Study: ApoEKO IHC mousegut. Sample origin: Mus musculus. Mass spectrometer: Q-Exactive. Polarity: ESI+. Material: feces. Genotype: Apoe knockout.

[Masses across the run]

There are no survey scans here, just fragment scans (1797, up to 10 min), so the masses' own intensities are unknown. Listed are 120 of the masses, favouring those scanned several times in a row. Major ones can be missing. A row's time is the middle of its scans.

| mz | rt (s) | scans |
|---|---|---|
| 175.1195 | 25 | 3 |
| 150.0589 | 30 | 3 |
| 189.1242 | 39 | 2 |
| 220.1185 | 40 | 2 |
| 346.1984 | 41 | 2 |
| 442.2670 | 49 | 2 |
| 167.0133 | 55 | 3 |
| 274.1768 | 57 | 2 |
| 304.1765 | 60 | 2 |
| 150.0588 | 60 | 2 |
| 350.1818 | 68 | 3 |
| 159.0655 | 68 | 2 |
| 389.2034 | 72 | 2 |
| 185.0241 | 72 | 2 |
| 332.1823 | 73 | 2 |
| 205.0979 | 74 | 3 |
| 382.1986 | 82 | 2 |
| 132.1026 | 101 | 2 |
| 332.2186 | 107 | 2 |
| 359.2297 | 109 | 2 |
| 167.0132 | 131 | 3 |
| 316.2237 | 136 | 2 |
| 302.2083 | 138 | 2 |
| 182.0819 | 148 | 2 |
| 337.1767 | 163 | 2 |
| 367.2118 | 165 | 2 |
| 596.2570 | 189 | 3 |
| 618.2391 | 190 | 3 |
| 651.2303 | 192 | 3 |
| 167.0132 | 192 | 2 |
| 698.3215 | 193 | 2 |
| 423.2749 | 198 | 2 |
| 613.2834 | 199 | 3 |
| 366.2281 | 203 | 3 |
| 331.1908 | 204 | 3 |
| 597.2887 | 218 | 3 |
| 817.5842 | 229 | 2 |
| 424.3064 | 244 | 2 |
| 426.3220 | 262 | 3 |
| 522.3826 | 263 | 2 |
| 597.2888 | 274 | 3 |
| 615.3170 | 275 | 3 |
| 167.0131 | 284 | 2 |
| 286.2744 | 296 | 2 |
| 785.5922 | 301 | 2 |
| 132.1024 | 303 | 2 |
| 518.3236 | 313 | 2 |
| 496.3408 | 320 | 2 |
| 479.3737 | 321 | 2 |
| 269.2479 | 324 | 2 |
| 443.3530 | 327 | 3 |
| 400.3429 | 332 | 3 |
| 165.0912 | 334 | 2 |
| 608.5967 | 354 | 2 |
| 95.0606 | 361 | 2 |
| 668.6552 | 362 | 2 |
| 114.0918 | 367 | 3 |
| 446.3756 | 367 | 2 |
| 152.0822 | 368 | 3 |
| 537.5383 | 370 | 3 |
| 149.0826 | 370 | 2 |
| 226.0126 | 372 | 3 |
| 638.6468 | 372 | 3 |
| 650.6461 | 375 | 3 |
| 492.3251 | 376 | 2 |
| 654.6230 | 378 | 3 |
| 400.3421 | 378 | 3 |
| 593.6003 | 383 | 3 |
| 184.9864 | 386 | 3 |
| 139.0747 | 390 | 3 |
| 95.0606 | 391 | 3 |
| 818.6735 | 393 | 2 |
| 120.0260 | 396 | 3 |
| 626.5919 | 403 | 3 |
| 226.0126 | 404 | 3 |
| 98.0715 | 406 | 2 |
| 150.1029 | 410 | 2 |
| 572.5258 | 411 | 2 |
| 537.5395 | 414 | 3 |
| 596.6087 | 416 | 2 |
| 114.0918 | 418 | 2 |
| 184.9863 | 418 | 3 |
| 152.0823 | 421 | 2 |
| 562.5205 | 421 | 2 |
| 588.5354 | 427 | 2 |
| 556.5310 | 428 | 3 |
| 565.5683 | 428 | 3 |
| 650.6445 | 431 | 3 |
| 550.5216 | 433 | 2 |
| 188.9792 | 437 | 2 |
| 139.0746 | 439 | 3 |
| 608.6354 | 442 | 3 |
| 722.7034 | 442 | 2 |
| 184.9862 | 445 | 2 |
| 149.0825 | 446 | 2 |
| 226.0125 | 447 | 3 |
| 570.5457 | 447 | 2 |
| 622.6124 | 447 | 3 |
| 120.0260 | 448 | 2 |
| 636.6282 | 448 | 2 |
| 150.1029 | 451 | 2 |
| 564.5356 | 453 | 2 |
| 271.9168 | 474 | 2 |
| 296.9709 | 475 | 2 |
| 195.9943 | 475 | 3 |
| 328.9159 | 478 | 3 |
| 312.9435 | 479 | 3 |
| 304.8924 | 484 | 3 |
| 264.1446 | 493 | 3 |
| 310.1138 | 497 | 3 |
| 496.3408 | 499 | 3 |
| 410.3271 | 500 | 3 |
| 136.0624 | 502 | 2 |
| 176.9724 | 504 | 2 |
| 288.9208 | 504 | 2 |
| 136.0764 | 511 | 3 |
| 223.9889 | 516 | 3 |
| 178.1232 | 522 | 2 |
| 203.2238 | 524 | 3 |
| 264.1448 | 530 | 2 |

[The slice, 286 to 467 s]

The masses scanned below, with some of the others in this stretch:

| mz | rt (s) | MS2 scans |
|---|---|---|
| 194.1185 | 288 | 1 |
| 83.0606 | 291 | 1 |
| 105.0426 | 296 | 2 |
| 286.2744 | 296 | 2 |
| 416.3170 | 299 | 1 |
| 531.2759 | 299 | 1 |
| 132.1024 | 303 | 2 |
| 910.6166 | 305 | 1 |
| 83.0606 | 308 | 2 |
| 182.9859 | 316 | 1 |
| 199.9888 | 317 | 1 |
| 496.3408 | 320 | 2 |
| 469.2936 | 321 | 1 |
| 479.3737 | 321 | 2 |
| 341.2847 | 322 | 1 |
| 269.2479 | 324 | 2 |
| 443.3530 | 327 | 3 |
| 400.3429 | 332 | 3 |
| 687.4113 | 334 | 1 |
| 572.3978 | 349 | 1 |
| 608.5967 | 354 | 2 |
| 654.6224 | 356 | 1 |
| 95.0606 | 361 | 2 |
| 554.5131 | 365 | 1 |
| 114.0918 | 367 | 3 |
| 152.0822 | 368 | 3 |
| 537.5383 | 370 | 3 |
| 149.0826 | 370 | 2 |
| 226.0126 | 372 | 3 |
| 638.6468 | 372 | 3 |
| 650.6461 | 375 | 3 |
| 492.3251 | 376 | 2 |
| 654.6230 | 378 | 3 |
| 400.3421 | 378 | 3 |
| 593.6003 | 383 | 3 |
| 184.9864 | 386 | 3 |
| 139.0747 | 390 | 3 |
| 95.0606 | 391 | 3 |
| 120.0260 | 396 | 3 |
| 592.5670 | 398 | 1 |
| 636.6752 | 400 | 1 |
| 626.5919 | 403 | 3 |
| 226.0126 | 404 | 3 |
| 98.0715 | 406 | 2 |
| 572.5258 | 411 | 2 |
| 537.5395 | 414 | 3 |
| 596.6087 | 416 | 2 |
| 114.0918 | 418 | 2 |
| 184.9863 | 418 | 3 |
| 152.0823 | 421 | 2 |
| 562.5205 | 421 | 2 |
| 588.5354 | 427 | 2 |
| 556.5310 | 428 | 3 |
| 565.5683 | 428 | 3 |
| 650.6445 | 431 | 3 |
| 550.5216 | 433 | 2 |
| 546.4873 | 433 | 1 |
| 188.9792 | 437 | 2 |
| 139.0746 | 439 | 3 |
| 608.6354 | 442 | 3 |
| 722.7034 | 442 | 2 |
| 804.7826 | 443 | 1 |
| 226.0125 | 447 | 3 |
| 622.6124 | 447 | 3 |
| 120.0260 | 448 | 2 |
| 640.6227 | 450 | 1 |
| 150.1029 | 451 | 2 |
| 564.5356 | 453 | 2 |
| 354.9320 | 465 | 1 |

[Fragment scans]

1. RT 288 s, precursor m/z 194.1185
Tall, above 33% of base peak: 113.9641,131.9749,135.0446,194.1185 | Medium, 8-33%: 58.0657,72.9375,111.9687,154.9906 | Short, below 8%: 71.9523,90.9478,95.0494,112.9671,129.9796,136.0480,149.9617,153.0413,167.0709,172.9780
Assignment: Tentative composition C11H16NO2+. A better scan would help confirm this. Much of the strong signal is not assigned to this ion.

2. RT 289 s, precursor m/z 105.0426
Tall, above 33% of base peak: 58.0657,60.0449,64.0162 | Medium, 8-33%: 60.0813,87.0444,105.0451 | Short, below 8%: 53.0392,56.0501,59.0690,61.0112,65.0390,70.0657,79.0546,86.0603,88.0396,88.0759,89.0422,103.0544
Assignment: The ion is C4H6N2Na+. This ion alone may not settle the call.

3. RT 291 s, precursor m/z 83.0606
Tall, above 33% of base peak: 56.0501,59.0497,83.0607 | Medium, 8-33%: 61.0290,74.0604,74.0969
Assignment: Tentatively Fomepizole, Cc1cn[nH]c1 (C4H6N2, [M+H]+).

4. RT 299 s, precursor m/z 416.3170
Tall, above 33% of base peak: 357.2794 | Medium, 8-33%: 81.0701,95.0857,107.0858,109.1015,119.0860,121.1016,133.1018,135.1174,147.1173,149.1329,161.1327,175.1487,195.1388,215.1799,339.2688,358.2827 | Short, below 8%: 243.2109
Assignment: The ion is C26H42NO3+. Class: Steroids and steroid derivatives. A better scan would help confirm this.
Assigned peaks: 357.2794: C24H37O2+ loss of C2H5NO; 339.2688: C24H35O+ loss of C2H7NO2; 243.2109: C18H27+; 215.1799: C16H23+; 195.1388: C12H19O2+; 175.1487: C13H19+; 161.1327: C12H17+; 149.1329: C11H17+; 147.1173: C11H15+; 135.1174: C10H15+; 133.1018: C10H13+; 121.1016: C9H13+; 119.0860: C9H11+; 109.1015: C8H13+; 107.0858: C8H11+; 95.0857: C7H11+; 81.0701: C6H9+

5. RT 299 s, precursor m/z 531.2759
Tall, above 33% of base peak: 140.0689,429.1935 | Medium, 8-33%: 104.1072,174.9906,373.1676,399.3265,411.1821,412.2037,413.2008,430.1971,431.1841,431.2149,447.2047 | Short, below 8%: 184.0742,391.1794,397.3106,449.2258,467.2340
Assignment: Tentative composition C28H44NaO6S+. This ion alone may not settle the call. Much of the strong signal is not assigned to this ion.

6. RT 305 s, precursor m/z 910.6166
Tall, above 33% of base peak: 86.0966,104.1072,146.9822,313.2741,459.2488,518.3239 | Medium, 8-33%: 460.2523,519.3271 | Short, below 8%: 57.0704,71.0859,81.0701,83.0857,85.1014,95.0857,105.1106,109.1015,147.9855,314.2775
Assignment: By mass alone: 104.1072 C5H14NO+, 86.0966 C5H12N+, 57.0704 C4H9+. Possible markers: 104.1072 (choline). No confident formula. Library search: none.

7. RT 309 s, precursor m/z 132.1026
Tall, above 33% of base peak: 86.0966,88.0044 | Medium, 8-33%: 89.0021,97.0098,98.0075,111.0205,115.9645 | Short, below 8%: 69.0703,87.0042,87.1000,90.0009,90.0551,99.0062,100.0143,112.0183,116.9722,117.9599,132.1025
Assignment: Ion C6H14NO2+, likely [M+H]+ of C6H13NO2; structure open. Much of the strong signal is not assigned to this ion.

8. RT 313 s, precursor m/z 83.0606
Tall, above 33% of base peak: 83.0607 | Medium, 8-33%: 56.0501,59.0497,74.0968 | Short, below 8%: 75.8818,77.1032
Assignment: The ion is C4H7N2+. May be an in-source fragment.

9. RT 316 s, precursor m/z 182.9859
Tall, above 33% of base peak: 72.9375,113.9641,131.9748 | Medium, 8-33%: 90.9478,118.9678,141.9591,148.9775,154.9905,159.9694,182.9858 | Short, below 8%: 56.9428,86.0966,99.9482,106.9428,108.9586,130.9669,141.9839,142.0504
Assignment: Reads as inorganic or metal-containing ion.

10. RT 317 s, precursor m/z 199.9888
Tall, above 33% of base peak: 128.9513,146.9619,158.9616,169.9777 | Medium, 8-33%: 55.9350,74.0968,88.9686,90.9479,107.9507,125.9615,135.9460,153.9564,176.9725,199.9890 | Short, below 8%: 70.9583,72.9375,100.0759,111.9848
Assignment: Reads as inorganic or metal-containing ion.

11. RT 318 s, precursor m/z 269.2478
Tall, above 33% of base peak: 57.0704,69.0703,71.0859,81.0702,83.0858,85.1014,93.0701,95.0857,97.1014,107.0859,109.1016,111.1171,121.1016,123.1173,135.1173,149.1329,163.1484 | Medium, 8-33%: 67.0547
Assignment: By mass alone: 123.1173 C9H15+, 111.1171 C8H15+, 109.1016 C8H13+, 97.1014 C7H13+, 95.0857 C7H11+, 85.1014 C6H13+, 83.0858 C6H11+, 81.0702 C6H9+, 71.0859 C5H11+, 69.0703 C5H9+, 67.0547 C5H7+, 57.0704 C4H9+. No confident formula. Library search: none.

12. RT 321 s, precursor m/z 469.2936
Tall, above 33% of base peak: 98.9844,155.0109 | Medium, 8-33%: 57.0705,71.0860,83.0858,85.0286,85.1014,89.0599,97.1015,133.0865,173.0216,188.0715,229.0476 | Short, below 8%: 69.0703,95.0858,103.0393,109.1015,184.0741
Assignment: Tentatively the lipid LPG O-16:1 (C22H45O8P, [M+H]+).
Assigned peaks: 229.0476: C6H14O7P+; 173.0216: C3H10O6P+; 155.0109: C3H8O5P+; 133.0865: C6H13O3+; 109.1015: C8H13+; 103.0393: C4H7O3+; 98.9844: H4O4P+; 97.1015: C7H13+; 95.0858: C7H11+; 89.0599: C4H9O2+; 85.1014: C6H13+; 85.0286: C4H5O2+; 83.0858: C6H11+; 71.0860: C5H11+; 69.0703: C5H9+; 57.0705: C4H9+

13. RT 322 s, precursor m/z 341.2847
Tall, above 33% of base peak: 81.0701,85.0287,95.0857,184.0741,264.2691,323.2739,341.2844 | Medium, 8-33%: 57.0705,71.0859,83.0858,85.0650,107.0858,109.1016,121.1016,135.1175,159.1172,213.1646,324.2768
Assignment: Neutral losses: H2O to 323.2739. By mass alone: 159.1172 C12H15+, 135.1175 C10H15+, 121.1016 C9H13+, 109.1016 C8H13+, 107.0858 C8H11+, 95.0857 C7H11+, 85.0650 C5H9O+, 85.0287 C4H5O2+, 83.0858 C6H11+, 81.0701 C6H9+, 71.0859 C5H11+, 57.0705 C4H9+. No confident formula. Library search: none.

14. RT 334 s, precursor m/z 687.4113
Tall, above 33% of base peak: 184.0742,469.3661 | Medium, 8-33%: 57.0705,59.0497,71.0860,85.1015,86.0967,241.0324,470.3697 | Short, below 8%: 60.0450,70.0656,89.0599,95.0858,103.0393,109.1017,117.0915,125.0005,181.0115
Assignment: By mass alone: 103.0393 C4H7O3+, 89.0599 C4H9O2+, 86.0967 C5H12N+, 85.1015 C6H13+, 71.0860 C5H11+, 70.0656 C4H8N+, 59.0497 C3H7O+, 57.0705 C4H9+. No confident formula. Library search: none.

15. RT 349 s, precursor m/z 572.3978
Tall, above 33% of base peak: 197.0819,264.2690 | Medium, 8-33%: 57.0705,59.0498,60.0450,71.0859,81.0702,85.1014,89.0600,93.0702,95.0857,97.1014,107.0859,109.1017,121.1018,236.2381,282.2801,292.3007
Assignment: Tentative composition C34H54NO6+.
Assigned peaks: 292.3007: C20H38N+; 282.2801: C18H36NO+; 264.2690: C18H34N+; 236.2381: C16H30N+; 197.0819: C10H13O4+; 121.1018: C9H13+; 109.1017: C8H13+; 107.0859: C8H11+; 97.1014: C7H13+; 95.0857: C7H11+; 93.0702: C7H9+; 85.1014: C6H13+; 81.0702: C6H9+; 71.0859: C5H11+; 59.0498: C3H7O+; 57.0705: C4H9+

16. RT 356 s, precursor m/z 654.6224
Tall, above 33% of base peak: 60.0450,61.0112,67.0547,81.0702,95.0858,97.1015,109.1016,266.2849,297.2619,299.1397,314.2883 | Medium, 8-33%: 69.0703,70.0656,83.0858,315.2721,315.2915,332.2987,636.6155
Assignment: Formula candidates: C41H84NO2S+ 0.51. If right, neutral C41H83NO2S, [M+H]+. Assuming C41H84NO2S+: assigned product ions: 636.6155 C41H82NOS+, 332.2987 C19H42NOS+, 315.2721 C19H39OS+, 314.2883 C19H40NS+, 297.2619 C19H37S+, 266.2849 C18H36N+, 109.1016 C8H13+, 97.1015 C7H13+, 95.0858 C7H11+, 83.0858 C6H11+, 81.0702 C6H9+, 70.0656 C4H8N+, 69.0703 C5H9+, 67.0547 C5H7+, 61.0112 C2H5S+, 60.0450 C2H6NO+. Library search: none.

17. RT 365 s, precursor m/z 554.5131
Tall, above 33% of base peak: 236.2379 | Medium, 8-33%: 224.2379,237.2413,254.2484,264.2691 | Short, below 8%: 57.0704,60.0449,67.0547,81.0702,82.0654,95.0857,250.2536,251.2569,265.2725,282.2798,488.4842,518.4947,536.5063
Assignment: Ion C34H68NO4+, likely [M+H]+ of C34H67NO4; structure open. Class: Sphingolipids.
Assigned peaks: 282.2798: C18H36NO+; 264.2691: C18H34N+; 254.2484: C16H32NO+; 236.2379: C16H30N+; 224.2379: C15H30N+; 82.0654: C5H8N+; 60.0449: C2H6NO+

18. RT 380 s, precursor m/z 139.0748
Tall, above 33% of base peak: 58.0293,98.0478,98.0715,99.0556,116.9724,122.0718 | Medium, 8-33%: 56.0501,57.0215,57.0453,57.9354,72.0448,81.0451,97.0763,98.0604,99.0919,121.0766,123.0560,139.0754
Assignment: By mass alone: 123.0560 C6H7N2O+, 122.0718 C6H8N3+, 99.0556 C4H7N2O+, 98.0715 C4H8N3+, 98.0604 C5H8NO+, 97.0763 C5H9N2+, 81.0451 C4H5N2+, 72.0448 C3H6NO+. No confident formula. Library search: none.

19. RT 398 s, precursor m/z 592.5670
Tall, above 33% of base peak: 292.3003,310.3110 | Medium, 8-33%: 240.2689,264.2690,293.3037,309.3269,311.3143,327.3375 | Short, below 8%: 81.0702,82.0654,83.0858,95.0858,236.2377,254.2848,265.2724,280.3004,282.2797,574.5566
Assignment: Tentatively the lipid Cer 38:2;O2 (C38H73NO3, [M+H]+).
Assigned peaks: 574.5566: C38H72NO2+ loss of H2O; 310.3110: C20H40NO+; 292.3003: C20H38N+; 282.2797: C18H36NO+; 280.3004: C19H38N+; 264.2690: C18H34N+; 254.2848: C17H36N+; 240.2689: C16H34N+; 236.2377: C16H30N+; 95.0858: C7H11+; 82.0654: C5H8N+

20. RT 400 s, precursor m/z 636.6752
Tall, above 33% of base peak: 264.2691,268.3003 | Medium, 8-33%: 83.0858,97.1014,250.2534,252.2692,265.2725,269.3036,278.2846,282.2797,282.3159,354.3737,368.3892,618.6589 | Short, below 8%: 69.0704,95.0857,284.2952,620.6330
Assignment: By mass alone: 97.1014 C7H13+, 95.0857 C7H11+, 83.0858 C6H11+, 69.0704 C5H9+. No confident formula. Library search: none.

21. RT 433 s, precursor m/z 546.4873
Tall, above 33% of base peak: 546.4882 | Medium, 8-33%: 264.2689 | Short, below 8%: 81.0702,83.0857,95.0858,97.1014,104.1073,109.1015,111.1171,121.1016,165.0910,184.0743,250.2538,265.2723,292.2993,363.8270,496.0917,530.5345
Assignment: By mass alone: 121.1016 C9H13+, 111.1171 C8H15+, 109.1015 C8H13+, 104.1073 C5H14NO+, 97.1014 C7H13+, 95.0858 C7H11+, 83.0857 C6H11+, 81.0702 C6H9+. No confident formula. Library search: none.

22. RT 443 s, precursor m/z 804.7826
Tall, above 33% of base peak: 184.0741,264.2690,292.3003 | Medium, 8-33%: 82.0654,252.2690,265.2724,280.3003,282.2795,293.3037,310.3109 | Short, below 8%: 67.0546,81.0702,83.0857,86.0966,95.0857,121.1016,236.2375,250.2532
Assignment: By mass alone: 95.0857 C7H11+, 86.0966 C5H12N+, 82.0654 C5H8N+, 81.0702 C6H9+. No confident formula. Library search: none.

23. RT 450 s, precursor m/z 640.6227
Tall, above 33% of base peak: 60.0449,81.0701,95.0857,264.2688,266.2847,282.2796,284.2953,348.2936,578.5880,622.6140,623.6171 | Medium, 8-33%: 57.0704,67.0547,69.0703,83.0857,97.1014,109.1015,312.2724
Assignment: Ion C40H82NO4+, likely [M+H]+ of C40H81NO4; structure open. Class: Sphingolipids.
Assigned peaks: 622.6140: C40H80NO3+ loss of H2O; 578.5880: C38H76NO2+ loss of C2H6O2; 284.2953: C18H38NO+; 282.2796: C18H36NO+; 266.2847: C18H36N+; 264.2688: C18H34N+; 109.1015: C8H13+; 97.1014: C7H13+; 95.0857: C7H11+; 83.0857: C6H11+; 81.0701: C6H9+; 69.0703: C5H9+; 67.0547: C5H7+; 60.0449: C2H6NO+; 57.0704: C4H9+

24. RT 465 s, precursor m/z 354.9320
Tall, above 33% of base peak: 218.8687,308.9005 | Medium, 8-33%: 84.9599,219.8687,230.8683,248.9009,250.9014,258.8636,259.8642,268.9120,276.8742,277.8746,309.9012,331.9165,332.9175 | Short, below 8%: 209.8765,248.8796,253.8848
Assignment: Reads as inorganic or metal-containing ion.

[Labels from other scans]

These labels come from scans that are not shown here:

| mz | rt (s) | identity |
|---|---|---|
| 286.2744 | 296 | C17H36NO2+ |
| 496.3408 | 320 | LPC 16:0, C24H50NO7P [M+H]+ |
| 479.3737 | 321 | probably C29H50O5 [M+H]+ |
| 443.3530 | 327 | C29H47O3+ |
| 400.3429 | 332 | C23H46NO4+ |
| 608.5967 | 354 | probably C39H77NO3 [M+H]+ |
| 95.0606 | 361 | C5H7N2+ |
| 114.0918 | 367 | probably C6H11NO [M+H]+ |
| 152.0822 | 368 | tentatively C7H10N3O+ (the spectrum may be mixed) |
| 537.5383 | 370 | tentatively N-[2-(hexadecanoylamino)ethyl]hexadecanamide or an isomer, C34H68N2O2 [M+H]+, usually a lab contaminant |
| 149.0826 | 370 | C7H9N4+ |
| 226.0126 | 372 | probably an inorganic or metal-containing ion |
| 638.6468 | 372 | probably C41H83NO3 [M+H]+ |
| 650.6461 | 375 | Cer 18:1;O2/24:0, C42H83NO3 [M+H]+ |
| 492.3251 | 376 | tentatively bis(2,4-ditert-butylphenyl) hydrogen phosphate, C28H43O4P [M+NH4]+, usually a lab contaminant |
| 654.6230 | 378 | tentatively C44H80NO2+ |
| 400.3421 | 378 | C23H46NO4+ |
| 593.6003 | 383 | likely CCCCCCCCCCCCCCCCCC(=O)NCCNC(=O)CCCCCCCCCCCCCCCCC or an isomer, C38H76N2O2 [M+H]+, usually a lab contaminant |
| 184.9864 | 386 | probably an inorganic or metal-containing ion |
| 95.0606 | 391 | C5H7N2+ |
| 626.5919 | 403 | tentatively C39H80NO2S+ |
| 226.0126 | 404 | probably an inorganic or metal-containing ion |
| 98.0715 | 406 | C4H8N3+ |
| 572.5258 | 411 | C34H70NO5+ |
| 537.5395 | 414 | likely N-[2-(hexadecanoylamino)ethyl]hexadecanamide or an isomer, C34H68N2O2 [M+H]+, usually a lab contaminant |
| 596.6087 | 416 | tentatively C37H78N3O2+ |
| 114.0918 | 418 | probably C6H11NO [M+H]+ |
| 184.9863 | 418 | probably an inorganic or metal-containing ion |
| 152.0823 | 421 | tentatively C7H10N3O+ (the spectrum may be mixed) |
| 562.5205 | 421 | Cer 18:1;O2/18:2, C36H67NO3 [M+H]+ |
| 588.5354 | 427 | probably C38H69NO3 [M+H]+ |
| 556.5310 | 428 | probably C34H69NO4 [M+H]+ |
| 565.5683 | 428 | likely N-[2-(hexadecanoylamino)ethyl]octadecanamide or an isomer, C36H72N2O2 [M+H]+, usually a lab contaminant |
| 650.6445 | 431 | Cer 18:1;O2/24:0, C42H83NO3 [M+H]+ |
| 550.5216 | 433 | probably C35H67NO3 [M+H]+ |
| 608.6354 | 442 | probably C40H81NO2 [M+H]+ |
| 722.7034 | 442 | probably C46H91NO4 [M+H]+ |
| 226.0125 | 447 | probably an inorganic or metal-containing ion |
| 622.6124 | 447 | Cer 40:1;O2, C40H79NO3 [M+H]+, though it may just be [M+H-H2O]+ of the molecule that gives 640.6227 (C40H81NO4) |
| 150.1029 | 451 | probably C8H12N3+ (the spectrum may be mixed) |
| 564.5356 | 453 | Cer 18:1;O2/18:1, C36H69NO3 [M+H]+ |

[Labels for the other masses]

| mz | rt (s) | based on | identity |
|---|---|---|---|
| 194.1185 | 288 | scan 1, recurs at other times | tentatively C11H16NO2+ (the spectrum may be mixed) (perhaps background, or a peak's tail) |
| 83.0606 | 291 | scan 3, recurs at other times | tentatively Fomepizole, C4H6N2 [M+H]+ (perhaps background, or a peak's tail) |
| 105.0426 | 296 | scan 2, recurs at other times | probably C4H6N2Na+ (perhaps background, or a peak's tail) |
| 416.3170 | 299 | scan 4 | probably C26H42NO3+ |
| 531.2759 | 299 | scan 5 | tentatively C28H44NaO6S+ (the spectrum may be mixed) |
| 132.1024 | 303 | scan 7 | probably C6H13NO2 [M+H]+ (the spectrum may be mixed) |
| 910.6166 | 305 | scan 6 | no label |
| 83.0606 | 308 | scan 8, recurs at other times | probably C4H7N2+ (perhaps background, or a peak's tail) |
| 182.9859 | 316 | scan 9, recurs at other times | probably an inorganic or metal-containing ion (perhaps background, or a peak's tail) |
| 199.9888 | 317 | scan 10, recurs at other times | probably an inorganic or metal-containing ion (perhaps background, or a peak's tail) |
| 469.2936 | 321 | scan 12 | tentatively LPG O-16:1, C22H45O8P [M+H]+ |
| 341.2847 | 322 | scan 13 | no label |
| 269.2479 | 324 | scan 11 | no label |
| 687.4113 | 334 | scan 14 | no label |
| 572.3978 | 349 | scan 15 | tentatively C34H54NO6+ |
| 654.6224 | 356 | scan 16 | no label |
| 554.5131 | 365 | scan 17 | probably C34H67NO4 [M+H]+ |
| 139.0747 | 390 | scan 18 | no label |
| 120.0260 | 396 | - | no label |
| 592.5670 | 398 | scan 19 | tentatively Cer 38:2;O2, C38H73NO3 [M+H]+ |
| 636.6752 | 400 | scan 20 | no label |
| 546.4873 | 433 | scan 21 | no label |
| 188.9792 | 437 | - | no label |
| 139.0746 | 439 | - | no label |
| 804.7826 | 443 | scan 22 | no label |
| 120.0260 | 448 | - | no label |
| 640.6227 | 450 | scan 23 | probably C40H81NO4 [M+H]+ |
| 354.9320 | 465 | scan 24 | probably an inorganic or metal-containing ion |